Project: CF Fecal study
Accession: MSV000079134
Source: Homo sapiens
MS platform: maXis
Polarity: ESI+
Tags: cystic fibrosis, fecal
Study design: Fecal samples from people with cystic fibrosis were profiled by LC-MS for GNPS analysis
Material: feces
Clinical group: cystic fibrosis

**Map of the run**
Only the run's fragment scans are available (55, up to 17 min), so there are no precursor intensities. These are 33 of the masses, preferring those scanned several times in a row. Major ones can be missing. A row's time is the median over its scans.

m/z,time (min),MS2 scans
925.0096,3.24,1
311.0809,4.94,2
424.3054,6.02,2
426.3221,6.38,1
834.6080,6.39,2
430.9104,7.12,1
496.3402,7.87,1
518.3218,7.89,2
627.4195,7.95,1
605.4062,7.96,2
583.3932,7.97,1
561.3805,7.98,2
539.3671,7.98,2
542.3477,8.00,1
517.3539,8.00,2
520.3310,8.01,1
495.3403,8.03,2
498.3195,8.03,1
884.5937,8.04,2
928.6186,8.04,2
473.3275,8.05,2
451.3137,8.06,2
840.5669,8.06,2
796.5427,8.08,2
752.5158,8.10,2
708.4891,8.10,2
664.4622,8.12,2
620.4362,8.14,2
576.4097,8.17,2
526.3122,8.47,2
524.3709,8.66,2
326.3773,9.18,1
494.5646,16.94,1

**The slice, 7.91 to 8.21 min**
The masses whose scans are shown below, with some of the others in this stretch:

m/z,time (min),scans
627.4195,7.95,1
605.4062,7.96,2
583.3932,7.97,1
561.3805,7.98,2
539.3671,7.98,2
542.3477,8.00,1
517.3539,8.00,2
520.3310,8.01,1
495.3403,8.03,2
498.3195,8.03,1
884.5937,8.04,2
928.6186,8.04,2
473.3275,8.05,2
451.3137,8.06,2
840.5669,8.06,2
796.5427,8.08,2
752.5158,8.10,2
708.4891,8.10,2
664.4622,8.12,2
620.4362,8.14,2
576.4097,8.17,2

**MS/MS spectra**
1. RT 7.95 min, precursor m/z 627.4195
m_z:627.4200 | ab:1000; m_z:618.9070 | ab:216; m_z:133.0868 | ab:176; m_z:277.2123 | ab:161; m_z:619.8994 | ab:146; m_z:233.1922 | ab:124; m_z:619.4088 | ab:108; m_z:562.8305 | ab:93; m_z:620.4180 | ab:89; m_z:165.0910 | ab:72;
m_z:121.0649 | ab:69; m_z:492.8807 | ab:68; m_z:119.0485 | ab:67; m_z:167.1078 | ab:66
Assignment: By mass alone: 133.0868 C6H13O3+. Often a marker: 133.0868 (polyethylene glycol unit); isomers are possible.

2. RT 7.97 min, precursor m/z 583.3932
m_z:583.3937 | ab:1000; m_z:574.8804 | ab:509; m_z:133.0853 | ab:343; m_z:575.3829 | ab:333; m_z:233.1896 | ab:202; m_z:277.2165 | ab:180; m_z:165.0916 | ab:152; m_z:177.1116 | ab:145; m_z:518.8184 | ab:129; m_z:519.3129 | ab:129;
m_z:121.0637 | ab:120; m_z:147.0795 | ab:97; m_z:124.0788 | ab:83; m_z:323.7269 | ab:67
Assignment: By mass alone: 165.0916 C10H13O2+.

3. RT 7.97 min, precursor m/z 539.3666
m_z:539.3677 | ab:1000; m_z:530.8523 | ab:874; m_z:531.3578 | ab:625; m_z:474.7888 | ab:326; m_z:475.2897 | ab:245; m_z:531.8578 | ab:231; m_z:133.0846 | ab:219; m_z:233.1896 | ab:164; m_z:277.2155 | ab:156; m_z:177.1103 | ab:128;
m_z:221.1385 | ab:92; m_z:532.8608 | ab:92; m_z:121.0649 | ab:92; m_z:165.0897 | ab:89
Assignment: By mass alone: 121.0649 C8H9O+.

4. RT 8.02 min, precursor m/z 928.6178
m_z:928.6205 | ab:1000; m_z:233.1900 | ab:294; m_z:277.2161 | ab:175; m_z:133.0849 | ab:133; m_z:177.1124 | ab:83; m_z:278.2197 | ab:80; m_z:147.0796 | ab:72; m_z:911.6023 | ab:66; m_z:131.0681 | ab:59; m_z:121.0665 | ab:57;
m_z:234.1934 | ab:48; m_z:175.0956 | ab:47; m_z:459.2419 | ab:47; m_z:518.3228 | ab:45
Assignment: C46H90NO17+; most likely C46H86O17 as [M+NH4]+. No structure assigned. (p = 0.72).
Possible structures for C46H86O17 [M+NH4]+ (probability): CC(C)(C)CC(C)(C)c1ccc(OCCOCCOCCOCCOCCOCCOCCOCCOCCOCCOCCOCCOCCOCCOCCOCCO)cc1 27% | CCCCCCCCc1ccc(OCCOCCOCCOCCOCCOCCOCCOCCOCCOCCOCCOCCOCCOCCOCCOCCO)cc1 13% | something else 60%
Peak assignments: 133.0849: C6H13O3+ | 147.0796: C10H11O+ | 175.0956: C8H15O4+ | 177.1124: C8H17O4+ | 233.1900: C16H25O+ | 277.2161: C18H29O2+ | 459.2419: C19H39O12+ | 928.6205: precursor

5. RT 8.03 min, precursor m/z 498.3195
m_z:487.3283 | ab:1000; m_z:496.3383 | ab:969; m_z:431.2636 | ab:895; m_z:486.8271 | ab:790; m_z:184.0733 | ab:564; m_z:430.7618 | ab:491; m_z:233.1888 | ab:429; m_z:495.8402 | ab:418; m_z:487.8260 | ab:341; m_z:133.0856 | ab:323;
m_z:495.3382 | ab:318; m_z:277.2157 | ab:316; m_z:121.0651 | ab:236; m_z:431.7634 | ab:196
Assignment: By mass alone: 121.0651 C8H9O+.

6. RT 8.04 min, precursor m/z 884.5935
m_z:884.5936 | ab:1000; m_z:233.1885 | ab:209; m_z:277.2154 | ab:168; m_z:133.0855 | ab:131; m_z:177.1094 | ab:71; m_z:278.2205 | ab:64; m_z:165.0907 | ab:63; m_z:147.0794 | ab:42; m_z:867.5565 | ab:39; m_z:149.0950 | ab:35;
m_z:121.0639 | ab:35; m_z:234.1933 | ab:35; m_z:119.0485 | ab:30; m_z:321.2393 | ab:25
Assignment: Best ion formula, uncertain: C44H86NO16+. (p = 0.72).
Possible structures for C44H82O16 [M+NH4]+ (probability): CC(C)(C)CC(C)(C)c1ccc(OCCOCCOCCOCCOCCOCCOCCOCCOCCOCCOCCOCCOCCOCCOCCO)cc1 42% | CCCCCCCCc1ccc(OCCOCCOCCOCCOCCOCCOCCOCCOCCOCCOCCOCCOCCOCCOCCO)cc1 12% | something else 46%
Peak assignments: 119.0485: C8H7O+ | 121.0639: C8H9O+ | 133.0855: C6H13O3+ | 147.0794: C10H11O+ | 149.0950: C10H13O+ | 165.0907: C10H13O2+ | 233.1885: C16H25O+ | 277.2154: C18H29O2+ | 884.5936: precursor

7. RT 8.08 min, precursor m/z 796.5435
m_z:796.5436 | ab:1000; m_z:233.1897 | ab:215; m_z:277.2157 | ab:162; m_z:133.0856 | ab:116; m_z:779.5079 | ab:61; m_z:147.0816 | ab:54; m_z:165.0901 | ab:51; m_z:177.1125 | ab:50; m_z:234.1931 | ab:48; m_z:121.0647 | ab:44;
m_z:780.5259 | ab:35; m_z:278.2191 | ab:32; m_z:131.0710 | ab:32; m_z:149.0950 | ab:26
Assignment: C40H78NO14+; most likely C40H74O14 as [M+NH4]+. No structure assigned. (p = 0.89).
Possible structures for C40H74O14 [M+NH4]+ (probability): Triton X-100.13, CC(C)(C)CC(C)(C)c1ccc(OCCOCCOCCOCCOCCOCCOCCOCCOCCOCCOCCOCCOCCO)cc1 46% | CCCCCCCCc1ccc(OCCOCCOCCOCCOCCOCCOCCOCCOCCOCCOCCOCCOCCO)cc1 13% | something else 41%
Peak assignments: 121.0647: C8H9O+ | 131.0710: C6H11O3+ | 133.0856: C6H13O3+ | 149.0950: C10H13O+ | 165.0901: C10H13O2+ | 177.1125: C8H17O4+ | 233.1897: C16H25O+ | 277.2157: C18H29O2+ | 796.5436: precursor

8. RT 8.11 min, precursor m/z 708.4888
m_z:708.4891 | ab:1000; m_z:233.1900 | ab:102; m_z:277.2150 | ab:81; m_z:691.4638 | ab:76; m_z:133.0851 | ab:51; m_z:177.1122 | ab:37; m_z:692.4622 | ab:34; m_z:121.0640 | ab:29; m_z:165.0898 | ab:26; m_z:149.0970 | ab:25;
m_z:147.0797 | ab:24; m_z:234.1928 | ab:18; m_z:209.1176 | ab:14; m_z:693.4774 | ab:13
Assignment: [M+NH4]+ of C36H66O12; best candidate, uncertain: Octoxynol-11, CC(C)(C)CC(C)(C)c1ccc(OCCOCCOCCOCCOCCOCCOCCOCCOCCOCCOCCO)cc1. (p = 0.50).
Possible structures for C36H66O12 [M+NH4]+ (probability): Octoxynol-11, CC(C)(C)CC(C)(C)c1ccc(OCCOCCOCCOCCOCCOCCOCCOCCOCCOCCOCCO)cc1 50% | CCCCCCCCc1ccc(OCCOCCOCCOCCOCCOCCOCCOCCOCCOCCOCCO)cc1 11% | something else 39%
Peak assignments: 121.0640: C8H9O+ | 133.0851: C6H13O3+ | 147.0797: C10H11O+ | 149.0970: C10H13O+ | 165.0898: C10H13O2+ | 177.1122: C8H17O4+ | 209.1176: C12H17O3+ | 233.1900: C16H25O+ | 277.2150: C18H29O2+ | 691.4638: C36H67O12+ (NH3 lost) | 708.4891: precursor

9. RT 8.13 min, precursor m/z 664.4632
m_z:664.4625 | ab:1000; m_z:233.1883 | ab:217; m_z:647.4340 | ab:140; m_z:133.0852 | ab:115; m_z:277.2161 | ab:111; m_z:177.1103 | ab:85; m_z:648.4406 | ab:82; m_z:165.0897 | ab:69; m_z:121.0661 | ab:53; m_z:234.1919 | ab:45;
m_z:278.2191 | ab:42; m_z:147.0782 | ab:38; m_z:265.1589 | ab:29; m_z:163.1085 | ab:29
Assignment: Losses from the precursor: NH3 to 647.4340.

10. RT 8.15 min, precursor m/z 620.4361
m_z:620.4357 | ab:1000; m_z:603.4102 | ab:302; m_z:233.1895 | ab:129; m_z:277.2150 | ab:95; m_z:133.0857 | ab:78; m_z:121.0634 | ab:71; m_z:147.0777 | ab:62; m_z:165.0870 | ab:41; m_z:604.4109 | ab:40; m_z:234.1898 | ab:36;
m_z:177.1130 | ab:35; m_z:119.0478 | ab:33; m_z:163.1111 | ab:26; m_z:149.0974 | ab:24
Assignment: Best ion formula, uncertain: C32H62NO10+. The call may need more than this one scan. (p = 0.70).
Possible structures for C32H58O10 [M+NH4]+ (probability): Igepal CA, CC(C)(C)CC(C)(C)c1ccc(OCCOCCOCCOCCOCCOCCOCCOCCOCCO)cc1 37% | CCCCCCCCc1ccc(OCCOCCOCCOCCOCCOCCOCCOCCOCCO)cc1 8% | something else 55%
Peak assignments: 133.0857: C6H13O3+ | 163.1111: C11H15O+ | 177.1130: C8H17O4+ | 233.1895: C16H25O+ | 277.2150: C18H29O2+ | 603.4102: C32H59O10+ (NH3 lost) | 620.4357: precursor

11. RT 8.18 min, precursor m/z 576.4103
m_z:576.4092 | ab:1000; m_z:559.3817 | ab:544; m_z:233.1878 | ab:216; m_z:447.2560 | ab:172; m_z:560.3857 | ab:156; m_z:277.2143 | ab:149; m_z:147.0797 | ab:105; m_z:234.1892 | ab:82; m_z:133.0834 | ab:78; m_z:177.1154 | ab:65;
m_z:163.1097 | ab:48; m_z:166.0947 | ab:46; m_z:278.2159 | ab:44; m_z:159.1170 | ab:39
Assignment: [M+NH4]+ of C30H54O9, probably Anapoe-X-114, CC(C)(C)CC(C)(C)c1ccc(OCCOCCOCCOCCOCCOCCOCCOCCO)cc1. (p = 0.73). Class: Benzene and substituted derivatives.
Possible structures for C30H54O9 [M+NH4]+ (probability): Anapoe-X-114, CC(C)(C)CC(C)(C)c1ccc(OCCOCCOCCOCCOCCOCCOCCOCCO)cc1 73% | CCCCCCCCc1ccc(OCCOCCOCCOCCOCCOCCOCCOCCO)cc1 4% | something else 23%
Peak assignments: 147.0797: C10H11O+ | 159.1170: C12H15+ | 177.1154: C11H15NO+• | 277.2143: C18H29O2+ | 447.2560: C22H39O9+ (C8H19N lost) | 559.3817: C30H55O9+ (NH3 lost) | 576.4092: precursor

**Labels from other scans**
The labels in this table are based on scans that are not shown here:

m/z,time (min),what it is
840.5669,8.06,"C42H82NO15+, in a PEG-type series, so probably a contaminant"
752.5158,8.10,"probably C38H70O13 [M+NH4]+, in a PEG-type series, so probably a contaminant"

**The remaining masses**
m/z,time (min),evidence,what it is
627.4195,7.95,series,"probably a PEG-type polymer or detergent, in a series with steps of C2H4O"
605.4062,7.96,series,"probably a PEG-type polymer or detergent, in a series with steps of C2H4O"
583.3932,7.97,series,"probably a PEG-type polymer or detergent, in a series with steps of C2H4O"
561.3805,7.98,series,"probably a PEG-type polymer or detergent, in a series with steps of C2H4O"
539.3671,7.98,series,"probably a PEG-type polymer or detergent, in a series with steps of C2H4O"
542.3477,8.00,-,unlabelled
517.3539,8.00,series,"probably a PEG-type polymer or detergent, in a series with steps of C2H4O"
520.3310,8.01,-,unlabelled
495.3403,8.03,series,"probably a PEG-type polymer or detergent, in a series with steps of C2H4O"
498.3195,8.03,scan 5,unlabelled
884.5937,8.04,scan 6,"tentatively C44H86NO16+, in a PEG-type series, so probably a contaminant"
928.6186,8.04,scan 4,"probably C46H86O17 [M+NH4]+, in a PEG-type series, so probably a contaminant"
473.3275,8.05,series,"probably a PEG-type polymer or detergent, in a series with steps of C2H4O"
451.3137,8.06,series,"probably a PEG-type polymer or detergent, in a series with steps of C2H4O"
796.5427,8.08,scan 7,"probably C40H74O14 [M+NH4]+, in a PEG-type series, so probably a contaminant"
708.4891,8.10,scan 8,"tentatively Octoxynol-11, C36H66O12 [M+NH4]+, usually a lab contaminant"
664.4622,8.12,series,"probably a PEG-type polymer or detergent, in a series with steps of C2H4O"
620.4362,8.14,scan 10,"tentatively C32H62NO10+, in a PEG-type series, so probably a contaminant"
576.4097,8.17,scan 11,"likely Anapoe-X-114, C30H54O9 [M+NH4]+, usually a lab contaminant"